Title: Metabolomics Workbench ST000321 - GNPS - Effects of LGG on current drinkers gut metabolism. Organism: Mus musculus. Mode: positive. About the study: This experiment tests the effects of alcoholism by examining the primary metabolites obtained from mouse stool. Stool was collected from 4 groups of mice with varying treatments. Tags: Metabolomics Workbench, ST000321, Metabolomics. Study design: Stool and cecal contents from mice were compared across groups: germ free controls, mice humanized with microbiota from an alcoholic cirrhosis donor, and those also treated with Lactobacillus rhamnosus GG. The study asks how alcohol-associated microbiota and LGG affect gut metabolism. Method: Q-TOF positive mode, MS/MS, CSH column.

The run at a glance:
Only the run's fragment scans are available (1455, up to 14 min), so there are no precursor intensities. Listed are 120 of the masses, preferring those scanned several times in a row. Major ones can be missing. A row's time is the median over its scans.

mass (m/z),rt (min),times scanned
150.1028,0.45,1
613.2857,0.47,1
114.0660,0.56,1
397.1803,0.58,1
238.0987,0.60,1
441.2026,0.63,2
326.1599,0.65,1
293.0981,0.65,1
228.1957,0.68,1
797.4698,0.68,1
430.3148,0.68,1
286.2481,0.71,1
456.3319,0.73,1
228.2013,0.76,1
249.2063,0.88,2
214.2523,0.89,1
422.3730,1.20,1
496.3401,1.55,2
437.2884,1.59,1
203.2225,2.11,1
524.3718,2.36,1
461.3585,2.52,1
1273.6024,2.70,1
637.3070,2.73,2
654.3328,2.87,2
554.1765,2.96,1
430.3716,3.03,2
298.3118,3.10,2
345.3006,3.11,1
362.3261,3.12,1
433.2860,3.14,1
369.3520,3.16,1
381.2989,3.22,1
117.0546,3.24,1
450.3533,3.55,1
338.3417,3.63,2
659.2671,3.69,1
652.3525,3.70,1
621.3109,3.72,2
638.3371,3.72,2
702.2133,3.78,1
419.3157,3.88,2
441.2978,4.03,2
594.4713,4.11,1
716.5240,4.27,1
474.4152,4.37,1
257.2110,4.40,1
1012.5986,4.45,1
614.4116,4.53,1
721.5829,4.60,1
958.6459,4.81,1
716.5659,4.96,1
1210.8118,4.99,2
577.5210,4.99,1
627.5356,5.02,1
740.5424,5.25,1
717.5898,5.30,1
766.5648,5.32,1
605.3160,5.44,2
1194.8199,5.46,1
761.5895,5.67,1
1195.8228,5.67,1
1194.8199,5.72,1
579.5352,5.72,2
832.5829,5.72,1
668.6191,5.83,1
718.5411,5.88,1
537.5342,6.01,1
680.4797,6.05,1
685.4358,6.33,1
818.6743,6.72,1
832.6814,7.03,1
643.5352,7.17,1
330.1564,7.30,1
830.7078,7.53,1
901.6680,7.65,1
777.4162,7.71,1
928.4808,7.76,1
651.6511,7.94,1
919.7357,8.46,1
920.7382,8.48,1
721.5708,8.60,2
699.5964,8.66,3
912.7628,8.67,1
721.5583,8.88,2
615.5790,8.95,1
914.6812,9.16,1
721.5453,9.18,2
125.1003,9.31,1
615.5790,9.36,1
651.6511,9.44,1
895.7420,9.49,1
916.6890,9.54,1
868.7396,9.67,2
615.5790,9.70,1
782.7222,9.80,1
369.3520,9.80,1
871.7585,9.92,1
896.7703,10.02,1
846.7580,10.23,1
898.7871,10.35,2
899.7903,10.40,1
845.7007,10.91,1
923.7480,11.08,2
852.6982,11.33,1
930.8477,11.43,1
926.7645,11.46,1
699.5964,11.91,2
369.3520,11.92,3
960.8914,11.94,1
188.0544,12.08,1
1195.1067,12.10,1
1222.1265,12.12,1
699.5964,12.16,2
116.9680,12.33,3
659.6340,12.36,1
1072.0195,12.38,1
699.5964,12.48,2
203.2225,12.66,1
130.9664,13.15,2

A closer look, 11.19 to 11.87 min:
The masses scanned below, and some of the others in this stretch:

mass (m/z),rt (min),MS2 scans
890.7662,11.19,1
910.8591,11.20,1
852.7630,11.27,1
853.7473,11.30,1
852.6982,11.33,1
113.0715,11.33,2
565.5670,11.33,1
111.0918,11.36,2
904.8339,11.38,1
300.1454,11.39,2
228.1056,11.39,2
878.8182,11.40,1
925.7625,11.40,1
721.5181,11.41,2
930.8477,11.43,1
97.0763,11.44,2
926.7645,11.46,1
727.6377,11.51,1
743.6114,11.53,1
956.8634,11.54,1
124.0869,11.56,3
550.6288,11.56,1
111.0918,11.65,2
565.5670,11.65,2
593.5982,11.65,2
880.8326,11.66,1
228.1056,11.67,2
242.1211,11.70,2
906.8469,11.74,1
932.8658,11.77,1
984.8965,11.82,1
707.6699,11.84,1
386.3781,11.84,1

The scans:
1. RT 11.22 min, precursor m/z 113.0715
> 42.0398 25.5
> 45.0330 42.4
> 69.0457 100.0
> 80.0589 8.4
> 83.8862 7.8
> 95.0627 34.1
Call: Tentative composition C5H9N2O+.

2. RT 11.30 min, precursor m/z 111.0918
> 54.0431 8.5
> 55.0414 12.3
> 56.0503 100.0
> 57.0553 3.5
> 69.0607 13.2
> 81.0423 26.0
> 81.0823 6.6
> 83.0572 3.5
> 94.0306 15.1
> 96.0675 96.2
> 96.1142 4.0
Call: Composition C6H11N2+; not identified further.

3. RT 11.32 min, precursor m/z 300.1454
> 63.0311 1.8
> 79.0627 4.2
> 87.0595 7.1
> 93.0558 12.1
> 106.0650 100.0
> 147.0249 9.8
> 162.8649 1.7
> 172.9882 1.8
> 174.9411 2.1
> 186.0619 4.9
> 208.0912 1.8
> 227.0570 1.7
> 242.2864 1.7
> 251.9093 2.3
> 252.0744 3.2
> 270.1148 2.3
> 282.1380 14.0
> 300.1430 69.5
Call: Small ions: 106.0650 C7H8N+. Formula candidates: C14H22NO6+, score 0.14. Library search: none.

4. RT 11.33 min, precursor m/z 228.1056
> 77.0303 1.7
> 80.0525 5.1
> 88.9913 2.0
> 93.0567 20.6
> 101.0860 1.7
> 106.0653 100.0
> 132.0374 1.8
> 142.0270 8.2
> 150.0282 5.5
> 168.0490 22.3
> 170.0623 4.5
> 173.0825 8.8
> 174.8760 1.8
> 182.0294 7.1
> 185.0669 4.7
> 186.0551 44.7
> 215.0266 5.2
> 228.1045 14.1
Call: C11H18NO2S+; most likely C11H17NO2S as [M+H]+. No structure assigned. This scan alone may not settle the call.
Annotated peaks: 93.0567 = C6H7N+• | 106.0653 = C7H8N+ (C4H10O2S lost) | 170.0623 = C8H12NOS+ (C3H6O lost) | 228.1045 = C11H18NO2S+ precursor

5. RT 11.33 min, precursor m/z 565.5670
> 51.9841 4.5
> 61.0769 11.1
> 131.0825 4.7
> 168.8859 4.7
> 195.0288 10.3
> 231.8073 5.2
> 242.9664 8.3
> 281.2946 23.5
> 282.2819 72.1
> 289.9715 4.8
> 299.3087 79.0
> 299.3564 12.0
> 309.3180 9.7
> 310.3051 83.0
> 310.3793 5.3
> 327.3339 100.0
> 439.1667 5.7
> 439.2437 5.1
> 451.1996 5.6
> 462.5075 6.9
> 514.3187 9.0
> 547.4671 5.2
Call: Tentative composition C36H73N2O2+. This scan alone may not settle the call.

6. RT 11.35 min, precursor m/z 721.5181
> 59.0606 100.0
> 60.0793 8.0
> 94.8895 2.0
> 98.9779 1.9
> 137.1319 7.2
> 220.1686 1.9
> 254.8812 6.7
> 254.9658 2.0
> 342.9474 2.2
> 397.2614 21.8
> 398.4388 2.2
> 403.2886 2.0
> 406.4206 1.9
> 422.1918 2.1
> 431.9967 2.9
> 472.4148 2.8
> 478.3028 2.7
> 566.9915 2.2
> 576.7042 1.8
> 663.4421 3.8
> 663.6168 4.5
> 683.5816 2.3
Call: Small ions: 137.1319 C10H17+, 59.0606 C2H7N2+. No confident formula. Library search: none.

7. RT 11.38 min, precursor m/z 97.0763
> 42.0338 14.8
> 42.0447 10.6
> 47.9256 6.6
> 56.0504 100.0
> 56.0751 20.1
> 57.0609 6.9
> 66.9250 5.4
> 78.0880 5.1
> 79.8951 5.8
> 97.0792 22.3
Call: Composition C5H9N2+; not identified further. This scan alone may not settle the call.

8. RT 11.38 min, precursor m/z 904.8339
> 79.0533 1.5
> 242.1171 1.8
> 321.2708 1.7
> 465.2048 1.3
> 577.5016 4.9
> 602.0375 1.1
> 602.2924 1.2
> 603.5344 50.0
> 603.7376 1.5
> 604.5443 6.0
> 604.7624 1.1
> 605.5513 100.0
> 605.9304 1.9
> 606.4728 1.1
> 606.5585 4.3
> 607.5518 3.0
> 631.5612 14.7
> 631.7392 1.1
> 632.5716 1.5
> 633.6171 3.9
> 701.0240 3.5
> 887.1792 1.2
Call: triacylglycerol; TG 54:2; C57H106O6; [M+NH4]+.

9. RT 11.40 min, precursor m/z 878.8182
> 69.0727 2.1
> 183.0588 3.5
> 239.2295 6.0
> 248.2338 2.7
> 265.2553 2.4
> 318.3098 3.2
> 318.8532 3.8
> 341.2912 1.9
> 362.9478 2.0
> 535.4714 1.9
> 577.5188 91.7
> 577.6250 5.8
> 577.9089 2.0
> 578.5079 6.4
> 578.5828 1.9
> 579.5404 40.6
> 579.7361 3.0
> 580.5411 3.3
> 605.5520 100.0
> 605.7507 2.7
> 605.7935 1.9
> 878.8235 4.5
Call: Tentative composition C55H108NO6+. The call may need more than this one scan.

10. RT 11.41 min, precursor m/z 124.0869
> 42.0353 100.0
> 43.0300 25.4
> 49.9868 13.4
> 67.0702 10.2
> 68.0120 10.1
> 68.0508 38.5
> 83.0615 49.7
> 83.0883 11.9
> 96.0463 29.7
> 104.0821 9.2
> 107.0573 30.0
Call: Tentative composition C6H10N3+. This scan alone may not settle the call. Much of the strong signal is not assigned to this ion.

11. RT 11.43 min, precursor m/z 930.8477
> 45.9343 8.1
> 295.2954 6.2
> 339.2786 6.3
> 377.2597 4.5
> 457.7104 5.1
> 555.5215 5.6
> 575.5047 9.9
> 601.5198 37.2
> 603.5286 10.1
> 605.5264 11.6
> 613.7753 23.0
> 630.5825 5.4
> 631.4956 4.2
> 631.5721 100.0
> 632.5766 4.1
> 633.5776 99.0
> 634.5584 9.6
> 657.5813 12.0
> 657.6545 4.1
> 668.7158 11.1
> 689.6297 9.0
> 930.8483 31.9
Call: Composition C59H112NO6+; not identified further. Class: Glycerolipids.
Annotated peaks: 633.5776 = C41H77O4+ | 930.8483 = C59H112NO6+ precursor

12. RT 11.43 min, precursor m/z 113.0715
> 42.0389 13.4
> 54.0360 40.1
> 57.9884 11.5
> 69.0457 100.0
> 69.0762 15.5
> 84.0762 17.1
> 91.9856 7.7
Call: Tentative composition C5H9N2O+. This scan alone may not settle the call.

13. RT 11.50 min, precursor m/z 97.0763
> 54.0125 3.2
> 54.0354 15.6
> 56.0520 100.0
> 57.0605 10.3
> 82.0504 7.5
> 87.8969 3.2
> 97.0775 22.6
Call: Composition C5H9N2+; not identified further. This scan alone may not settle the call. Much of the strong signal is not assigned to this ion.

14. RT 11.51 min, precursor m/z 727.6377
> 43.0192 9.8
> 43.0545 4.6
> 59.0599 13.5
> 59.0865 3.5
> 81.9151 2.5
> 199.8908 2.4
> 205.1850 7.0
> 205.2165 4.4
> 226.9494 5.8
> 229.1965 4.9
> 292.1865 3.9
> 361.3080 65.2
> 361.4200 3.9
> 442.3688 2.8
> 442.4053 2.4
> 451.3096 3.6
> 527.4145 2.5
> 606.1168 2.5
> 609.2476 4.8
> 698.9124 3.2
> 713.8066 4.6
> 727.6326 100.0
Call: Small ions: 59.0599 C2H7N2+, 43.0545 C3H7+. No confident formula. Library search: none.

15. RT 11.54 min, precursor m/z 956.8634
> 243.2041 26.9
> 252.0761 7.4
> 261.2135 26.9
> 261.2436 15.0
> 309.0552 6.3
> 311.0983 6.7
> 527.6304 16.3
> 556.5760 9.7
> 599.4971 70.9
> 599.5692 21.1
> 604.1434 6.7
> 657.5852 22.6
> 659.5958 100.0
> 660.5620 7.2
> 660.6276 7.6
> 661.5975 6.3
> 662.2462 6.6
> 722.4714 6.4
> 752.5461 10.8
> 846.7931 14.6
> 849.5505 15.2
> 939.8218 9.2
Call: Tentative composition C61H114NO6+. This scan alone may not settle the call.

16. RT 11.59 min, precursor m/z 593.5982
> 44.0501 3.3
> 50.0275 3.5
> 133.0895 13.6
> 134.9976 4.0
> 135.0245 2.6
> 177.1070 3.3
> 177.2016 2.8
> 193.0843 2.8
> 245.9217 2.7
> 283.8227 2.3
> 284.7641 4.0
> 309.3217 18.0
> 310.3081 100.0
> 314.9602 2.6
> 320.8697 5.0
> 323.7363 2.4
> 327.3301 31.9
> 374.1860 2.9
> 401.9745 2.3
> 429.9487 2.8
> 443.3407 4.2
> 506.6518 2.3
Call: Composition C38H77N2O2+; not identified further. This scan alone may not settle the call.

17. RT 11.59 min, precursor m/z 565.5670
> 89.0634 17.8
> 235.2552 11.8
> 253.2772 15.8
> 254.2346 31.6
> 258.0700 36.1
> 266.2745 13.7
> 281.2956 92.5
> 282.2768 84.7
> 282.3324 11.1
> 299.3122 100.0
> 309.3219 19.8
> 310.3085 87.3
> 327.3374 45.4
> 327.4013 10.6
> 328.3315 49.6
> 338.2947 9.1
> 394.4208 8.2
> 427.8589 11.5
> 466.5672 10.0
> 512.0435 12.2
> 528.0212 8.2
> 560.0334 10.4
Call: Composition C36H73N2O2+; not identified further. This scan alone may not settle the call.

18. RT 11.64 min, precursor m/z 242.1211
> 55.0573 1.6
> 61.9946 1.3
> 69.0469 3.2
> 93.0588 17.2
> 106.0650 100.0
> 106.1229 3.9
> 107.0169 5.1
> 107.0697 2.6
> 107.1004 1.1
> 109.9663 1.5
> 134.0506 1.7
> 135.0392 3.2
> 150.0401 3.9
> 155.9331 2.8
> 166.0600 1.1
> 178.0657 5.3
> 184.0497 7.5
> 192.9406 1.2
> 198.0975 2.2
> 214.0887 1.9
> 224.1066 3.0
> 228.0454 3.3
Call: Small ions: 106.0650 C7H8N+. Formula candidates: C12H20NO2S+, score 0.18. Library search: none.

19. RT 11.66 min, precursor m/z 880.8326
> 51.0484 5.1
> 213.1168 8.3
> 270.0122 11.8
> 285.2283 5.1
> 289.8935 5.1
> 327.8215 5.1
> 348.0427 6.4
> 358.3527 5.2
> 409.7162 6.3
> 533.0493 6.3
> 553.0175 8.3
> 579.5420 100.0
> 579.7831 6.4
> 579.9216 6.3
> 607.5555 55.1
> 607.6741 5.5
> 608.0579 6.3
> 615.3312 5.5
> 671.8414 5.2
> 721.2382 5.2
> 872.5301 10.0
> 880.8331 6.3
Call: Tentative composition C55H110NO6+.

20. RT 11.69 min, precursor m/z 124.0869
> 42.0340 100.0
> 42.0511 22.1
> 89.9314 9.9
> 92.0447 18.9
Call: Tentative composition C6H10N3+.
Annotated peaks: 42.0340 = C2H4N+ (C4H6N2 lost)

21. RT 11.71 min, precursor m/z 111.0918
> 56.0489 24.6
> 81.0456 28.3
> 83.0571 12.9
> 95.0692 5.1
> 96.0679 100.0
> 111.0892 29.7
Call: Composition C6H11N2+; not identified further. Class: Azoles.
Annotated peaks: 56.0489 = C3H6N+ (C3H5N lost)

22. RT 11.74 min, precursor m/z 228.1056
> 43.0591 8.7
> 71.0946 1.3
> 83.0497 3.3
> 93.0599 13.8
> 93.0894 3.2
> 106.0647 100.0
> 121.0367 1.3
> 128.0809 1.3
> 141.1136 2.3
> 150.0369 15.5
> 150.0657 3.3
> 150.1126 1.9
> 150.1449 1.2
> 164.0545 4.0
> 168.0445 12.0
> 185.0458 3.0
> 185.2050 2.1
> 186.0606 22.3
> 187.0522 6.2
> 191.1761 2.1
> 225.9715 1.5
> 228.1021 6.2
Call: Tentative composition C11H18NO2S+. The call may need more than this one scan.
Annotated peaks: 106.0647 = C7H8N+ (C4H10O2S lost) | 150.0369 = C8H8NS+ | 228.1021 = C11H18NO2S+ precursor

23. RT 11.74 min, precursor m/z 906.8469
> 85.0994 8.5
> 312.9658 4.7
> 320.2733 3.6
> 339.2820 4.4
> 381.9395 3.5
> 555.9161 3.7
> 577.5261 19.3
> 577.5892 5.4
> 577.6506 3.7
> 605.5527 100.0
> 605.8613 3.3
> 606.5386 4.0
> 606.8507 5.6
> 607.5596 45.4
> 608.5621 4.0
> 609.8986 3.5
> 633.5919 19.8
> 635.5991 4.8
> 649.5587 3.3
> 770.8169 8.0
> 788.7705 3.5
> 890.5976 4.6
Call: Tentative composition C57H112NO6+. This scan alone may not settle the call.

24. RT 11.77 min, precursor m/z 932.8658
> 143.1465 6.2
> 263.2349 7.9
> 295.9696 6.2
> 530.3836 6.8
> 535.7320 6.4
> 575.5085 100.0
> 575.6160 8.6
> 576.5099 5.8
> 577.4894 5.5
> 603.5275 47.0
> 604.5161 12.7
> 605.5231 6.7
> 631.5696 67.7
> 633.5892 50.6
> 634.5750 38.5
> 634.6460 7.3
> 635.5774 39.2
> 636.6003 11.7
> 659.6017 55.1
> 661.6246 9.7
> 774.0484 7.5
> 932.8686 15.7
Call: Composition C59H114NO6+; not identified further.

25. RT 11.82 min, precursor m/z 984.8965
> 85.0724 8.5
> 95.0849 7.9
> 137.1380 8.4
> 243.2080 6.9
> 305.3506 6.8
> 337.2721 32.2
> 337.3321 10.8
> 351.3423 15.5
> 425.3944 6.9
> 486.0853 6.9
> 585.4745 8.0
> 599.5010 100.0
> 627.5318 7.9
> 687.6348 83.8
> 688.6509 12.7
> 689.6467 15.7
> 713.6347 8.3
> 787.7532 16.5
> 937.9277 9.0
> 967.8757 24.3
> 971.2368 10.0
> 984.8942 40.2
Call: Composition C63H118NO6+; not identified further. Class: Glycerolipids.
Annotated peaks: 95.0849 = C7H11+ | 337.2721 = C21H37O3+ | 599.5010 = C39H67O4+ | 627.5318 = C41H71O4+ | 984.8942 = C63H118NO6+ precursor

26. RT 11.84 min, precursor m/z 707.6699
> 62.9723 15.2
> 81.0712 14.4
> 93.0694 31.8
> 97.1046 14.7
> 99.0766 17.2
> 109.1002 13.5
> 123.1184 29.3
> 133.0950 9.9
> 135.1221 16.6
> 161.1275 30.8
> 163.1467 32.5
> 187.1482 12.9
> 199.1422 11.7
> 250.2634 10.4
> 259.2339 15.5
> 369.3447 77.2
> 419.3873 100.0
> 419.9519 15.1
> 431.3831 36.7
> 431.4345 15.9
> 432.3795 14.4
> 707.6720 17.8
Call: Small ions: 161.1275 C7H17N2O2+, 93.0694 C7H9+. No confident formula. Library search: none.

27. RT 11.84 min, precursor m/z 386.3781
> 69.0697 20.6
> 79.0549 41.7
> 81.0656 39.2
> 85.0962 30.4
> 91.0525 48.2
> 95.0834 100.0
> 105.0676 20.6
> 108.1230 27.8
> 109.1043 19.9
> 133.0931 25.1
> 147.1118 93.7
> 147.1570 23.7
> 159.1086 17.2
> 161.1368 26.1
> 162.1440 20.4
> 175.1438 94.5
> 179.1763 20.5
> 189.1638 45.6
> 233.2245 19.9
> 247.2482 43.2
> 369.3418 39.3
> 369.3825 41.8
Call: Tentative composition C27H48N+. This scan alone may not settle the call. Much of the strong signal is not assigned to this ion.

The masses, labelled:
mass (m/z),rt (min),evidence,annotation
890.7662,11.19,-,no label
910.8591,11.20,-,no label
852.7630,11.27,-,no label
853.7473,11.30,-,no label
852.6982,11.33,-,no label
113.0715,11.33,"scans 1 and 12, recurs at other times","tentatively C5H9N2O+ (perhaps background, or a peak's tail)"
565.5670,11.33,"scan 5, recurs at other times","tentatively C36H73N2O2+ (perhaps background, or a peak's tail)"
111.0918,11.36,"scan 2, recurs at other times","probably C6H11N2+ (perhaps background, or a peak's tail)"
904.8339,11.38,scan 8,"TG 54:2, C57H106O6 [M+NH4]+"
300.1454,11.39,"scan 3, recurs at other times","no label (perhaps background, or a peak's tail)"
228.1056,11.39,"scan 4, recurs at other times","probably C11H17NO2S [M+H]+ (perhaps background, or a peak's tail)"
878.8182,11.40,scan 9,tentatively C55H108NO6+
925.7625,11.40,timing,probably [M+K]+ of the molecule that gives 904.8339 (TG 54:2)
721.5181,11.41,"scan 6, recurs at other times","no label (perhaps background, or a peak's tail)"
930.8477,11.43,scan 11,C59H112NO6+
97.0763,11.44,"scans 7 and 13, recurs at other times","probably C5H9N2+ (perhaps background, or a peak's tail)"
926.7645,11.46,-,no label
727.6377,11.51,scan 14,no label
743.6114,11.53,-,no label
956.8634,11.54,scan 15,tentatively C61H114NO6+
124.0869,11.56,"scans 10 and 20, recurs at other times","tentatively C6H10N3+ (the spectrum may be mixed) (perhaps background, or a peak's tail)"
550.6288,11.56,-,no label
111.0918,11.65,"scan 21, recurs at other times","C6H11N2+ (perhaps background, or a peak's tail)"
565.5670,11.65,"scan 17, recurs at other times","probably C36H73N2O2+ (perhaps background, or a peak's tail)"
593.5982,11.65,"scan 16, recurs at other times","probably C38H77N2O2+ (perhaps background, or a peak's tail)"
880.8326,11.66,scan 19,tentatively C55H110NO6+
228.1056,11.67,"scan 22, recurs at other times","tentatively C11H18NO2S+ (perhaps background, or a peak's tail)"
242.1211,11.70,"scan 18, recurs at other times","no label (perhaps background, or a peak's tail)"
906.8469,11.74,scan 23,tentatively C57H112NO6+
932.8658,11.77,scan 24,probably C59H114NO6+
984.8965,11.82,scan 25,C63H118NO6+
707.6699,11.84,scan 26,no label
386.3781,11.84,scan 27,tentatively C27H48N+ (the spectrum may be mixed)

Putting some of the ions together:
- At 11.38 min, 2 masses probably come from one molecule, TG 54:2 (C57H106O6): 904.8339 [M+NH4]+ and 925.7625 [M+K]+.